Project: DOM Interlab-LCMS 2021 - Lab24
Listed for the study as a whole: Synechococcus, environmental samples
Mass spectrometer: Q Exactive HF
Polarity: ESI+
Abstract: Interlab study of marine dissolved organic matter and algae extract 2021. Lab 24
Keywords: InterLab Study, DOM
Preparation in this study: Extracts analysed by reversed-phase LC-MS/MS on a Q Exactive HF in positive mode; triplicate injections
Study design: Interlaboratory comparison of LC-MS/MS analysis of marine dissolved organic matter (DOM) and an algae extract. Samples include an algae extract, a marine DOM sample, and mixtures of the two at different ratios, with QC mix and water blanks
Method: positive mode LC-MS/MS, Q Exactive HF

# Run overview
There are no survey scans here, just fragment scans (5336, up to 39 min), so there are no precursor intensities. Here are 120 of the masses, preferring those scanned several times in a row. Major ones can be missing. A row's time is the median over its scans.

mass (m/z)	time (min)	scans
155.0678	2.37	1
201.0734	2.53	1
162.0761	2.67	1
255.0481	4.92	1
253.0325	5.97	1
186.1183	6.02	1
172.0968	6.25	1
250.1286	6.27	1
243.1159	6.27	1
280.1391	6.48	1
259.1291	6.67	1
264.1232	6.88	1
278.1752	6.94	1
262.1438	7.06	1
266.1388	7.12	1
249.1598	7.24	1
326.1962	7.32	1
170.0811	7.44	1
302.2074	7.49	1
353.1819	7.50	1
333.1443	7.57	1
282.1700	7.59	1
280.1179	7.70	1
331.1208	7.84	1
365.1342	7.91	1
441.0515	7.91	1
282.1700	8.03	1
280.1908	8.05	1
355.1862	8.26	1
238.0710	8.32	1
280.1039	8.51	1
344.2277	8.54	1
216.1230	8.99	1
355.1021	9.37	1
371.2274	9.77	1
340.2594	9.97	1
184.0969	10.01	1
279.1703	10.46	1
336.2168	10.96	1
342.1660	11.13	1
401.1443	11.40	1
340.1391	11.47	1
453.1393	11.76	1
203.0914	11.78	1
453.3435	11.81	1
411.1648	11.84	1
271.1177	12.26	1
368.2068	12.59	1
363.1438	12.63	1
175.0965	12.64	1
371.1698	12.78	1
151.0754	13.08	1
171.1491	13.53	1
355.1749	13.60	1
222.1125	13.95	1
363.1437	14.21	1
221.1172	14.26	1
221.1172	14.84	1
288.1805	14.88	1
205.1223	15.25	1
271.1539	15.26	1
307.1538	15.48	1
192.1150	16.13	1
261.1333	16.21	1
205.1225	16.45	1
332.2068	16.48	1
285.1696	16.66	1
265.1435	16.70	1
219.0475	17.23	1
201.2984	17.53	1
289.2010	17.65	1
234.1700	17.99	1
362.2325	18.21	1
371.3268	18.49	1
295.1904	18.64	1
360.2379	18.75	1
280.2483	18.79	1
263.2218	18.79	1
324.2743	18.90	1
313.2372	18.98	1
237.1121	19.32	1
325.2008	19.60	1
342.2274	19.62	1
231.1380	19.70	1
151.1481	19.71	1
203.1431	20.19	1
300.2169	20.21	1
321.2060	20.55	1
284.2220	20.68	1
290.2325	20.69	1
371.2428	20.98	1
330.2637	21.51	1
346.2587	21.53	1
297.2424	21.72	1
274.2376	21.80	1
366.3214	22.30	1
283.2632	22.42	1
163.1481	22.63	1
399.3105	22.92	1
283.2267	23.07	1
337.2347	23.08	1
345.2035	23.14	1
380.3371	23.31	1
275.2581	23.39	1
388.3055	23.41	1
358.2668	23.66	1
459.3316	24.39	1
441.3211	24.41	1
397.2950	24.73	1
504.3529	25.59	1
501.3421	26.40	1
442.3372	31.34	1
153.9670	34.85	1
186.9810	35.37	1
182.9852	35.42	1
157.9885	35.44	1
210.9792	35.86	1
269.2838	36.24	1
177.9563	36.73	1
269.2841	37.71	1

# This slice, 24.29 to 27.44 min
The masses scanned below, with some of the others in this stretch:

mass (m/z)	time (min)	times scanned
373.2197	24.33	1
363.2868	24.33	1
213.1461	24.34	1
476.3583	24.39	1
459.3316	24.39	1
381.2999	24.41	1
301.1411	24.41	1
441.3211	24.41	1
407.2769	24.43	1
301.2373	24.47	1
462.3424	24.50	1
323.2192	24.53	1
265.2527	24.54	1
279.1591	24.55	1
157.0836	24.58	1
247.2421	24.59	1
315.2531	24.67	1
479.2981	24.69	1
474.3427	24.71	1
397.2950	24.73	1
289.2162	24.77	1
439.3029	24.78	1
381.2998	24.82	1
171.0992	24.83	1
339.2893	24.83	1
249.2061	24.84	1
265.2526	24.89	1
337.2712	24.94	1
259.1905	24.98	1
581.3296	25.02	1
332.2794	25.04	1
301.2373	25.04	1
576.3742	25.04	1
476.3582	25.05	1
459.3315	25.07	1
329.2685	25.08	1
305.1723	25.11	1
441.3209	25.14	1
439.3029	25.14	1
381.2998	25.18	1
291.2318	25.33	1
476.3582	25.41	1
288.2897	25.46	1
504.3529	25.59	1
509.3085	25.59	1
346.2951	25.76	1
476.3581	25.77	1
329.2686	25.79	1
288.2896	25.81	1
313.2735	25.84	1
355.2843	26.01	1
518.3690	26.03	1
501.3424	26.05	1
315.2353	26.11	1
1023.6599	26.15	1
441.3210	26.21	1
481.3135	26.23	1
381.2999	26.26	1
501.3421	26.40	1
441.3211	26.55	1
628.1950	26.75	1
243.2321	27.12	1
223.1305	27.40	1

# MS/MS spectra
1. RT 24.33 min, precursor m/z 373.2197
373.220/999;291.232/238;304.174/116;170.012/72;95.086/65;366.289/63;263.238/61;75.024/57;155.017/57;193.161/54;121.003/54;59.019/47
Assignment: Likely siloxane background ion. A better scan would help confirm this.

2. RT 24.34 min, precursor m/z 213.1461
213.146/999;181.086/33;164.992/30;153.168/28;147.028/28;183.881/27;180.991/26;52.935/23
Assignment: Composition C10H22NaO3+; not identified further. Another ion of the same compound would help confirm this.

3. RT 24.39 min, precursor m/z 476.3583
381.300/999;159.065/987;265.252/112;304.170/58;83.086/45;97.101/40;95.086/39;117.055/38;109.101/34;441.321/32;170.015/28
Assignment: Ion formula probably C25H50NO7+.
Assigned peaks: m/z 83.086 C6H11+ | m/z 159.065 C7H11O4+ | m/z 265.252 C18H33O+ | m/z 381.300 C23H41O4+

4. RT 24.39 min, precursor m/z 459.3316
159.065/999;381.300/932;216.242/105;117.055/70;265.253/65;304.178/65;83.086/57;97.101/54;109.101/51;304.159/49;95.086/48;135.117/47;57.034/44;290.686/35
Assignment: Ion formula probably C25H47O7+.
Assigned peaks: m/z 57.034 C3H5O+ | m/z 83.086 C6H11+ | m/z 95.086 C7H11+ | m/z 97.101 C7H13+ | m/z 109.101 C8H13+ | m/z 117.055 C5H9O3+ | m/z 135.117 C10H15+ | m/z 159.065 C7H11O4+ | m/z 265.253 C18H33O+ | m/z 381.300 C23H41O4+ (C2H6O3 lost)

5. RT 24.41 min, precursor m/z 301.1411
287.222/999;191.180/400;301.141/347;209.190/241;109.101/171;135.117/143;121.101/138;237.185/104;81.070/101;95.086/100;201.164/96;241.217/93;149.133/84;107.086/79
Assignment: Ion formula probably C16H22NaO4+. Another ion of the same compound would help confirm this. Much of the strong signal is not assigned to this ion.

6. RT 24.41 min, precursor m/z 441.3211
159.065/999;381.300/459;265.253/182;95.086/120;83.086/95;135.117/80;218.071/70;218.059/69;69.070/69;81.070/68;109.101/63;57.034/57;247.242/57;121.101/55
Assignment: Ion C25H45O6+, likely [M+H]+ of C25H44O6; structure open.
Assigned peaks: m/z 57.034 C3H5O+ | m/z 69.070 C5H9+ | m/z 81.070 C6H9+ | m/z 83.086 C6H11+ | m/z 95.086 C7H11+ | m/z 109.101 C8H13+ | m/z 121.101 C9H13+ | m/z 135.117 C10H15+ | m/z 159.065 C7H11O4+ | m/z 247.242 C18H31+ | m/z 265.253 C18H33O+ | m/z 381.300 C23H41O4+ (C2H4O2 lost)

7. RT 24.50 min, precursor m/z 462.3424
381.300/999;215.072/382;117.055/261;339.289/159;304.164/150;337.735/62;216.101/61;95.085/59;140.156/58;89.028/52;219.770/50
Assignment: Ion C24H48NO7+, likely [M+NH4]+ of C24H44O7; structure open.
Assigned peaks: m/z 95.085 C7H11+ | m/z 117.055 C5H9O3+ | m/z 339.289 C21H39O3+ | m/z 381.300 C23H41O4+

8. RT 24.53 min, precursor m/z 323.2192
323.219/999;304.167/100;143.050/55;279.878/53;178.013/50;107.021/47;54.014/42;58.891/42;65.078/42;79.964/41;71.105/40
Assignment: Composition C17H32NaO4+; not identified further. Another ion of the same compound would help confirm this.

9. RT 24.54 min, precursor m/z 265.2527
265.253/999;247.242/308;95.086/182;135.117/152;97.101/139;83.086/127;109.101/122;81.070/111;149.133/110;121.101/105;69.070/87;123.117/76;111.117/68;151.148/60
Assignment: [M+H-H2O]+ of FA 18:1, C18H34O2; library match, given at the level the spectrum supports.
Assigned peaks: m/z 69.070 C5H9+ | m/z 81.070 C6H9+ | m/z 83.086 C6H11+ | m/z 95.086 C7H11+ | m/z 97.101 C7H13+ | m/z 109.101 C8H13+ | m/z 111.117 C8H15+ | m/z 121.101 C9H13+ | m/z 123.117 C9H15+ | m/z 135.117 C10H15+ | m/z 149.133 C11H17+ | m/z 151.148 C11H19+ | m/z 247.242 C18H31+ (H2O lost) | m/z 265.253 C18H33O+ (precursor)

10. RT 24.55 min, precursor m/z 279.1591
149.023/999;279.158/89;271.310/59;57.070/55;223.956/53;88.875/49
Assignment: Ion C16H23O4+, likely [M+H]+ of C16H22O4; structure open.
Assigned peaks: m/z 57.070 C4H9+ | m/z 149.023 C8H5O3+ | m/z 279.158 C16H23O4+ (precursor)
Ranked candidates for C16H22O4 [M+H]+: 0.26 Dibutyl phthalate, CCCCOC(=O)c1ccccc1C(=O)OCCCC | 0.19 Diisobutyl phthalate, CC(C)COC(=O)c1ccccc1C(=O)OCC(C)C | 0.05 MEHP, CCCCC(CC)COC(=O)c1ccccc1C(=O)O | 0.04 Octyl hydrogen phthalate, CCCCCCCCOC(=O)c1ccccc1C(=O)O | 0.46 none of these

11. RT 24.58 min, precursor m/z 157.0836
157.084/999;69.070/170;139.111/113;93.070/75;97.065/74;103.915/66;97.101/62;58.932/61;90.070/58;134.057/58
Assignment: Ion formula probably C6H14NaO3+. This spectrum alone may not be enough to confirm it.

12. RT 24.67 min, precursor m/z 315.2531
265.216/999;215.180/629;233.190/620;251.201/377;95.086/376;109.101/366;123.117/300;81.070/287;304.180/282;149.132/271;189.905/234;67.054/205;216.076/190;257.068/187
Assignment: Ion C18H35O4+, likely [M+H]+ of C18H34O4; structure open.
Assigned peaks: m/z 67.054 C5H7+ | m/z 81.070 C6H9+ | m/z 95.086 C7H11+ | m/z 109.101 C8H13+ | m/z 123.117 C9H15+ | m/z 149.132 C11H17+ | m/z 215.180 C16H23+ | m/z 233.190 C16H25O+ | m/z 251.201 C16H27O2+ | m/z 265.216 C17H29O2+

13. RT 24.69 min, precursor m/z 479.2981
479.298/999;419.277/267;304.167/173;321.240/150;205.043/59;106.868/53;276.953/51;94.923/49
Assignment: Ion C25H44NaO7+, likely [M+Na]+ of C25H44O7; structure open.
Assigned peaks: m/z 321.240 C18H34NaO3+ | m/z 419.277 C23H40NaO5+ (C2H4O2 lost) | m/z 479.298 C25H44NaO7+ (precursor)

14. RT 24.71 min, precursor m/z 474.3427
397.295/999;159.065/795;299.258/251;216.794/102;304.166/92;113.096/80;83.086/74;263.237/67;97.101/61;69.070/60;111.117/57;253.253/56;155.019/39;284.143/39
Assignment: Appears at about the same time as scan 13, and the two masses fit one molecule, C25H44O7, as [M+Na]+ there and [M+NH4]+ here. That would make the ion C25H48NO7+.
Assigned peaks: m/z 69.070 C5H9+ | m/z 83.086 C6H11+ | m/z 97.101 C7H13+ | m/z 111.117 C8H15+ | m/z 113.096 C7H13O+ | m/z 159.065 C7H11O4+ | m/z 253.253 C17H33O+ | m/z 263.237 C18H31O+ | m/z 299.258 C18H35O3+ | m/z 397.295 C23H41O5+ (C2H7NO2 lost)

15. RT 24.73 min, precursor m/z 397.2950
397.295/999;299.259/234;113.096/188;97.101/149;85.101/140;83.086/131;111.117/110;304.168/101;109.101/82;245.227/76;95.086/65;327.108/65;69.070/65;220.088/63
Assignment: Composition C23H41O5+; not identified further.
Assigned peaks: m/z 69.070 C5H9+ | m/z 83.086 C6H11+ | m/z 85.101 C6H13+ | m/z 95.086 C7H11+ | m/z 97.101 C7H13+ | m/z 109.101 C8H13+ | m/z 111.117 C8H15+ | m/z 113.096 C7H13O+ | m/z 245.227 C18H29+ | m/z 299.259 C18H35O3+ (C5H6O2 lost) | m/z 397.295 C23H41O5+ (precursor)

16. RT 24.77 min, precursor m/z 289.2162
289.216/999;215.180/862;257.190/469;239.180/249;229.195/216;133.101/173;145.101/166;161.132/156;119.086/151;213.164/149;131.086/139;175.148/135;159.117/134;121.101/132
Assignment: Composition C19H29O2+; not identified further.
Assigned peaks: m/z 119.086 C9H11+ | m/z 121.101 C9H13+ | m/z 131.086 C10H11+ | m/z 133.101 C10H13+ | m/z 145.101 C11H13+ | m/z 159.117 C12H15+ | m/z 161.132 C12H17+ | m/z 175.148 C13H19+ | m/z 213.164 C16H21+ (C3H8O2 lost) | m/z 215.180 C16H23+ (C3H6O2 lost) | m/z 229.195 C17H25+ (C2H4O2 lost) | m/z 239.180 C18H23+ | m/z 257.190 C18H25O+ (CH4O lost) | m/z 289.216 C19H29O2+ (precursor)

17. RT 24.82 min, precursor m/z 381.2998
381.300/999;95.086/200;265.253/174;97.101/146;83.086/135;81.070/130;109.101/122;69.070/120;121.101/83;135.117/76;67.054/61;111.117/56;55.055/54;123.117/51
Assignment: Composition C23H41O4+; not identified further.
Assigned peaks: m/z 55.055 C4H7+ | m/z 67.054 C5H7+ | m/z 69.070 C5H9+ | m/z 81.070 C6H9+ | m/z 83.086 C6H11+ | m/z 95.086 C7H11+ | m/z 97.101 C7H13+ | m/z 109.101 C8H13+ | m/z 111.117 C8H15+ | m/z 121.101 C9H13+ | m/z 123.117 C9H15+ | m/z 135.117 C10H15+ | m/z 265.253 C18H33O+ | m/z 381.300 C23H41O4+ (precursor)

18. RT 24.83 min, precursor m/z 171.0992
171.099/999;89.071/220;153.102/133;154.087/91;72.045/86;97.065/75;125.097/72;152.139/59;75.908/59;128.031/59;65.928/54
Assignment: By mass alone: 97.065 C6H9O+.

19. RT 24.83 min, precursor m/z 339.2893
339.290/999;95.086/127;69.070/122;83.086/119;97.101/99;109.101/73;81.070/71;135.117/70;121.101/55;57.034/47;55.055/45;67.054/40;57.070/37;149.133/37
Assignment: Ion C21H39O3+, likely [M+H-H2O]+ of C21H40O4; structure open. Likely class: Glycerolipids.
Assigned peaks: m/z 55.055 C4H7+ | m/z 57.034 C3H5O+ | m/z 57.070 C4H9+ | m/z 67.054 C5H7+ | m/z 69.070 C5H9+ | m/z 81.070 C6H9+ | m/z 83.086 C6H11+ | m/z 95.086 C7H11+ | m/z 97.101 C7H13+ | m/z 109.101 C8H13+ | m/z 121.101 C9H13+ | m/z 135.117 C10H15+ | m/z 149.133 C11H17+ | m/z 339.290 C21H39O3+ (precursor)

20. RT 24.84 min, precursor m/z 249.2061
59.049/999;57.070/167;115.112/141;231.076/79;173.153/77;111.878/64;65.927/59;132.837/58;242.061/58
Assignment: Ion C13H29O4+, likely [M+H]+ of C13H28O4; structure open.
Assigned peaks: m/z 57.070 C4H9+ | m/z 59.049 C3H7O+ | m/z 115.112 C7H15O+ | m/z 173.153 C10H21O2+ (C3H8O2 lost)
Ranked candidates for C13H28O4 [M+H]+: 0.11 Tri(propylene glycol) butyl ether, CCCCOCC(C)OCC(C)OCC(C)O | 0.04 2-[2-(2-butoxypropoxy)propoxy]propan-1-ol, CCCCOC(C)COC(C)COC(C)CO | 0.03 3-[3-(3-butoxypropoxy)propoxy]propan-1-ol, CCCCOCCCOCCCOCCCO | 0.82 none of these

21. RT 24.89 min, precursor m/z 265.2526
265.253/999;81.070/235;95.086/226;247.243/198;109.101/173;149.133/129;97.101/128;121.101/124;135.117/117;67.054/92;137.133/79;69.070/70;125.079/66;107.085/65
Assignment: Composition C18H33O+; not identified further.
Assigned peaks: m/z 67.054 C5H7+ | m/z 69.070 C5H9+ | m/z 81.070 C6H9+ | m/z 95.086 C7H11+ | m/z 97.101 C7H13+ | m/z 107.085 C8H11+ | m/z 109.101 C8H13+ | m/z 121.101 C9H13+ | m/z 135.117 C10H15+ | m/z 137.133 C10H17+ | m/z 149.133 C11H17+ | m/z 247.243 C18H31+ (H2O lost) | m/z 265.253 C18H33O+ (precursor)

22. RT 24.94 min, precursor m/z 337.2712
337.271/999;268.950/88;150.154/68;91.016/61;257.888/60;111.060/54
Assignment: Composition C19H38NaO3+; not identified further. Another ion of the same compound would help confirm this.

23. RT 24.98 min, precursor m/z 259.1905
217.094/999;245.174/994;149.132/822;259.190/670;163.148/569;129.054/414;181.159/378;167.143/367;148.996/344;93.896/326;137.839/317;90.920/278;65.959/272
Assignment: Ion formula probably C14H27O4+. A better scan would help confirm this.
Assigned peaks: m/z 129.054 C6H9O3+ | m/z 149.132 C11H17+ | m/z 163.148 C12H19+ | m/z 167.143 C11H19O+ (C3H8O3 lost) | m/z 181.159 C12H21O+ (C2H6O3 lost) | m/z 245.174 C13H25O4+ (CH2 lost) | m/z 259.190 C14H27O4+ (precursor)

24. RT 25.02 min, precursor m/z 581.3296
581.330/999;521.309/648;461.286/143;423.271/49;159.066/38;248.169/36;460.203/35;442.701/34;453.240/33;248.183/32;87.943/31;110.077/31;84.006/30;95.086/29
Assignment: Ion C29H50NaO10+, likely [M+Na]+ of C29H50O10; structure open.
Assigned peaks: m/z 95.086 C7H11+ | m/z 159.066 C7H11O4+ | m/z 423.271 C22H40NaO6+ | m/z 521.309 C27H46NaO8+ (C2H4O2 lost) | m/z 581.330 C29H50NaO10+ (precursor)

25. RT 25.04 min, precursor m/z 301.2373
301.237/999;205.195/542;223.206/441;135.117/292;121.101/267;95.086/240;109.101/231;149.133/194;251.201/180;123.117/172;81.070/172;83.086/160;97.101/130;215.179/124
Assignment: Composition C17H33O4+; not identified further.
Assigned peaks: m/z 81.070 C6H9+ | m/z 83.086 C6H11+ | m/z 95.086 C7H11+ | m/z 97.101 C7H13+ | m/z 109.101 C8H13+ | m/z 121.101 C9H13+ | m/z 123.117 C9H15+ | m/z 135.117 C10H15+ | m/z 149.133 C11H17+ | m/z 205.195 C15H25+ | m/z 215.179 C16H23+ | m/z 223.206 C15H27O+ (C2H6O3 lost) | m/z 251.201 C16H27O2+ | m/z 301.237 C17H33O4+ (precursor)

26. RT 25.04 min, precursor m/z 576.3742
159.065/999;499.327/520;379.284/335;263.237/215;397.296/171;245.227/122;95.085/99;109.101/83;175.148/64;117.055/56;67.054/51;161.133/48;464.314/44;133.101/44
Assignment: Comes out with scan 24, and the two masses fit one molecule, C29H50O10, as [M+Na]+ there and [M+NH4]+ here. Tentatively 2,3-diacetyloxypropyl 9,10-diacetyloxyoctadecanoate, CCCCCCCCC(OC(C)=O)C(CCCCCCCC(=O)OCC(COC(C)=O)OC(C)=O)OC(C)=O or a related isomer (C29H50O10, [M+NH4]+).
Assigned peaks: m/z 67.054 C5H7+ | m/z 95.085 C7H11+ | m/z 109.101 C8H13+ | m/z 117.055 C5H9O3+ | m/z 133.101 C10H13+ | m/z 159.065 C7H11O4+ | m/z 161.133 C12H17+ | m/z 175.148 C13H19+ | m/z 245.227 C18H29+ | m/z 263.237 C18H31O+ | m/z 379.284 C23H39O4+ | m/z 397.296 C23H41O5+ | m/z 499.327 C27H47O8+ (C2H7NO2 lost)
Ranked candidates for C29H50O10 [M+NH4]+: 0.30 2,3-diacetyloxypropyl 9,10-diacetyloxyoctadecanoate, CCCCCCCCC(OC(C)=O)C(CCCCCCCC(=O)OCC(COC(C)=O)OC(C)=O)OC(C)=O | 0.06 1,3-diacetyloxypropan-2-yl 9,10-diacetyloxyoctadecanoate, CCCCCCCCC(OC(C)=O)C(CCCCCCCC(=O)OC(COC(C)=O)COC(C)=O)OC(C)=O | 0.64 none of these

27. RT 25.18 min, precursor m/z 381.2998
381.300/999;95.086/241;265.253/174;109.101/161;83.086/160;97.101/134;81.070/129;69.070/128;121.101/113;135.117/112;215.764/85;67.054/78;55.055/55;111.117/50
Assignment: Composition C23H41O4+; not identified further.
Assigned peaks: m/z 55.055 C4H7+ | m/z 67.054 C5H7+ | m/z 69.070 C5H9+ | m/z 81.070 C6H9+ | m/z 83.086 C6H11+ | m/z 95.086 C7H11+ | m/z 97.101 C7H13+ | m/z 109.101 C8H13+ | m/z 111.117 C8H15+ | m/z 121.101 C9H13+ | m/z 135.117 C10H15+ | m/z 265.253 C18H33O+ | m/z 381.300 C23H41O4+ (precursor)

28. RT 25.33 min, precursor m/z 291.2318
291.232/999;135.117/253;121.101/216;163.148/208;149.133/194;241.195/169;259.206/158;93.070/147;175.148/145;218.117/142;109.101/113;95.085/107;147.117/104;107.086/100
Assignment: Composition C19H31O2+; not identified further.
Assigned peaks: m/z 93.070 C7H9+ | m/z 95.085 C7H11+ | m/z 107.086 C8H11+ | m/z 109.101 C8H13+ | m/z 121.101 C9H13+ | m/z 135.117 C10H15+ | m/z 147.117 C11H15+ | m/z 149.133 C11H17+ | m/z 163.148 C12H19+ | m/z 175.148 C13H19+ | m/z 241.195 C18H25+ | m/z 259.206 C18H27O+ (CH4O lost) | m/z 291.232 C19H31O2+ (precursor)

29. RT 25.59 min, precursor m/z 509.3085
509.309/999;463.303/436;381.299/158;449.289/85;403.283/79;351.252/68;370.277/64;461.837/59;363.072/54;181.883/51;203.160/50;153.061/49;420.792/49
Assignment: Ion C26H46NaO8+, likely [M+Na]+ of C26H46O8; structure open.
Assigned peaks: m/z 351.252 C19H36NaO4+ | m/z 381.299 C23H41O4+ | m/z 403.283 C23H40NaO4+ | m/z 449.289 C24H42NaO6+ (C2H4O2 lost) | m/z 463.303 C25H44NaO6+ (CH2O2 lost) | m/z 509.309 C26H46NaO8+ (precursor)

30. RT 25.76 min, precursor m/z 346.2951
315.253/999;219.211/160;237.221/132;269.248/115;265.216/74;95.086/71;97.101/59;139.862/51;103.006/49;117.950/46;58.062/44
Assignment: Ion C19H40NO4+, likely [M+NH4]+ of C19H36O4; structure open.
Assigned peaks: m/z 95.086 C7H11+ | m/z 97.101 C7H13+ | m/z 219.211 C16H27+ | m/z 237.221 C16H29O+ | m/z 265.216 C17H29O2+ | m/z 269.248 C17H33O2+ (C2H7NO2 lost) | m/z 315.253 C18H35O4+ (CH5N lost)

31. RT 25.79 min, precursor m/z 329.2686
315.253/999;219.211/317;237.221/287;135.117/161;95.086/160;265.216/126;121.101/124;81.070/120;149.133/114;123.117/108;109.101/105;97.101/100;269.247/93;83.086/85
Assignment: Appears at about the same time as scan 30, and together they fit one molecule, C19H36O4, as [M+NH4]+ there and [M+H]+ here. That would make the ion C19H37O4+.
Assigned peaks: m/z 81.070 C6H9+ | m/z 83.086 C6H11+ | m/z 95.086 C7H11+ | m/z 97.101 C7H13+ | m/z 109.101 C8H13+ | m/z 121.101 C9H13+ | m/z 123.117 C9H15+ | m/z 135.117 C10H15+ | m/z 149.133 C11H17+ | m/z 219.211 C16H27+ | m/z 237.221 C16H29O+ (C3H8O3 lost) | m/z 265.216 C17H29O2+ | m/z 269.247 C17H33O2+ (C2H4O2 lost) | m/z 315.253 C18H35O4+ (CH2 lost)

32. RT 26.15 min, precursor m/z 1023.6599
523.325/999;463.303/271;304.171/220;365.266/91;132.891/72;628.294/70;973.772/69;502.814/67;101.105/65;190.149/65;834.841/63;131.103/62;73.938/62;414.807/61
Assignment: Ion formula probably C54H96NaO16+. Another ion of the same compound would help confirm this. Much of the strong signal is not assigned to this ion.

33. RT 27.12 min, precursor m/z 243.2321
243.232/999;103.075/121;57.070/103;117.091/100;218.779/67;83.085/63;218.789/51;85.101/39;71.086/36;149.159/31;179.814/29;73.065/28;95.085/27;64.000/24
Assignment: Ion C15H31O2+, likely [M+H]+ of C15H30O2; structure open. Likely class: Fatty Acyls.
Assigned peaks: m/z 57.070 C4H9+ | m/z 71.086 C5H11+ | m/z 73.065 C4H9O+ | m/z 83.085 C6H11+ | m/z 85.101 C6H13+ | m/z 95.085 C7H11+ | m/z 103.075 C5H11O2+ | m/z 117.091 C6H13O2+ | m/z 243.232 C15H31O2+ (precursor)
Ranked candidates for C15H30O2 [M+H]+: 0.13 Methyl tetradecanoate, CCCCCCCCCCCCCC(=O)OC | 0.87 none of these

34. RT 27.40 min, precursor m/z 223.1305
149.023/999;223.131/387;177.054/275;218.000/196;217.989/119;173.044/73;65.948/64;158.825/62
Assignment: Composition C11H20NaO3+; not identified further. Another ion of the same compound would help confirm this. Much of the strong signal is not assigned to this ion.

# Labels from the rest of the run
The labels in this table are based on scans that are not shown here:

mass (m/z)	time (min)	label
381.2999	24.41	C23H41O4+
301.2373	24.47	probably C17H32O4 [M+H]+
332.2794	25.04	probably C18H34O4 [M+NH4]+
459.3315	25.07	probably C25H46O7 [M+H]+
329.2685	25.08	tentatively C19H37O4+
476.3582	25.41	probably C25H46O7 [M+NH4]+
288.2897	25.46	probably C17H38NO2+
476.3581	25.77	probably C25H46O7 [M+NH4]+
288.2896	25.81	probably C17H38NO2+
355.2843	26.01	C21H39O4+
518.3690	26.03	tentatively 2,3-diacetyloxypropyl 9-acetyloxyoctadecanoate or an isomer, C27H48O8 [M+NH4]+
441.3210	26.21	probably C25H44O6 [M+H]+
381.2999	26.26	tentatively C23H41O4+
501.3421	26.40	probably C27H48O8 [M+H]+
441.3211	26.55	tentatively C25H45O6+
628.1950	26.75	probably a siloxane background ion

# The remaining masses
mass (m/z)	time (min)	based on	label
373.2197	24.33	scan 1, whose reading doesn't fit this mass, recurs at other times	unassigned (perhaps background, or a peak's tail)
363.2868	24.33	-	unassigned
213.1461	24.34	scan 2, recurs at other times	probably C10H22NaO3+ (perhaps background, or a peak's tail)
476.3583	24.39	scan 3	tentatively C25H50NO7+
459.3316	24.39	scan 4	tentatively C25H47O7+
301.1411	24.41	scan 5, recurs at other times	tentatively C16H22NaO4+ (the spectrum may be mixed) (perhaps background, or a peak's tail)
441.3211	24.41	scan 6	probably C25H44O6 [M+H]+
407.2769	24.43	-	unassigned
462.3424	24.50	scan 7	probably C24H44O7 [M+NH4]+
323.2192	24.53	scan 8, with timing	probably [M+Na]+ of the molecule that gives 301.2373 (C17H32O4)
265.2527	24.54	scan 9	putatively FA 18:1, C18H34O2 [M+H-H2O]+
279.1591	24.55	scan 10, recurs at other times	probably C16H22O4 [M+H]+ (perhaps background, or a peak's tail)
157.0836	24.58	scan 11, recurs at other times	tentatively C6H14NaO3+ (perhaps background, or a peak's tail)
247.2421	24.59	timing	probably [M+H-2H2O]+ of the molecule that gives 265.2527 (putatively FA 18:1)
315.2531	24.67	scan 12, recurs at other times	probably C18H34O4 [M+H]+ (perhaps background, or a peak's tail)
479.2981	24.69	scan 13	probably C25H44O7 [M+Na]+
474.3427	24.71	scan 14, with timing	probably [M+NH4]+ of the molecule that gives 479.2981 (C25H44O7)
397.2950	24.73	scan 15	C23H41O5+
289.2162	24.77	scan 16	C19H29O2+
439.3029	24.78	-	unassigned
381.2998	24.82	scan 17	C23H41O4+
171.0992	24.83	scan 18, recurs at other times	unassigned (perhaps background, or a peak's tail)
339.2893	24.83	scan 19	probably C21H40O4 [M+H-H2O]+
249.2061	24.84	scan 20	probably C13H28O4 [M+H]+
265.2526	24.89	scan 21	C18H33O+
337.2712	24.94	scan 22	probably C19H38NaO3+
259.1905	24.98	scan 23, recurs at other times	tentatively C14H27O4+ (perhaps background, or a peak's tail)
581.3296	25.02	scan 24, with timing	probably [M+Na]+ of the molecule that gives 576.3742 (C29H50O10)
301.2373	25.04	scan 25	C17H33O4+
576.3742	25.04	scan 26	tentatively 2,3-diacetyloxypropyl 9,10-diacetyloxyoctadecanoate or an isomer, C29H50O10 [M+NH4]+
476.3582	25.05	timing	probably [M+NH4]+ of the molecule that gives 459.3315 (C25H46O7)
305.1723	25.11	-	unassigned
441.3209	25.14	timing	probably [M+H-H2O]+ of the molecule that gives 459.3315 (C25H46O7)
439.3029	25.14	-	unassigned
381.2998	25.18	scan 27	C23H41O4+
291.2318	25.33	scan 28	C19H31O2+
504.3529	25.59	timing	probably [M+NH4]+ of the molecule that gives 509.3085 (C26H46O8)
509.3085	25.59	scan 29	probably C26H46O8 [M+Na]+
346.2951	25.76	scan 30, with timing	probably [M+NH4]+ of the molecule that gives 329.2686 (C19H36O4)
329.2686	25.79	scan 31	probably C19H36O4 [M+H]+
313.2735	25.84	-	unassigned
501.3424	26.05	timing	probably [M+H]+ of the molecule that gives 518.3690 (C27H48O8)
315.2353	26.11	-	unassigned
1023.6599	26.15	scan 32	tentatively C54H96NaO16+ (the spectrum may be mixed)
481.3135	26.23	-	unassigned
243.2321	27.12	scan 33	probably C15H30O2 [M+H]+
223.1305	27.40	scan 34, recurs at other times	probably C11H20NaO3+ (the spectrum may be mixed) (perhaps background, or a peak's tail)

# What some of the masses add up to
- At 24.47 min, 2 masses probably come from one molecule, C17H32O4: 301.2373 [M+H]+ and 323.2192 [M+Na]+.
- At 24.54 min, 2 masses probably come from one molecule, putatively FA 18:1 (C18H34O2): 265.2527 [M+H-H2O]+ and 247.2421 [M+H-2H2O]+.
- At 24.69 min, 2 masses probably come from one molecule, C25H44O7: 479.2981 [M+Na]+ and 474.3427 [M+NH4]+.
- At 25.04 min, 2 masses probably come from one molecule, tentatively 2,3-diacetyloxypropyl 9,10-diacetyloxyoctadecanoate or an isomer (C29H50O10): 576.3742 [M+NH4]+ and 581.3296 [M+Na]+.
- At 25.07 min, 3 masses probably come from one molecule, C25H46O7: 459.3315 [M+H]+, 476.3582 [M+NH4]+ and 441.3209 [M+H-H2O]+.
- At 25.59 min, 2 masses probably come from one molecule, C26H46O8: 509.3085 [M+Na]+ and 504.3529 [M+NH4]+.
- At 25.79 min, 2 masses probably come from one molecule, C19H36O4: 329.2686 [M+H]+ and 346.2951 [M+NH4]+.
- At 26.03 min, 2 masses probably come from one molecule, tentatively 2,3-diacetyloxypropyl 9-acetyloxyoctadecanoate or an isomer (C27H48O8): 518.3690 [M+NH4]+ and 501.3424 [M+H]+.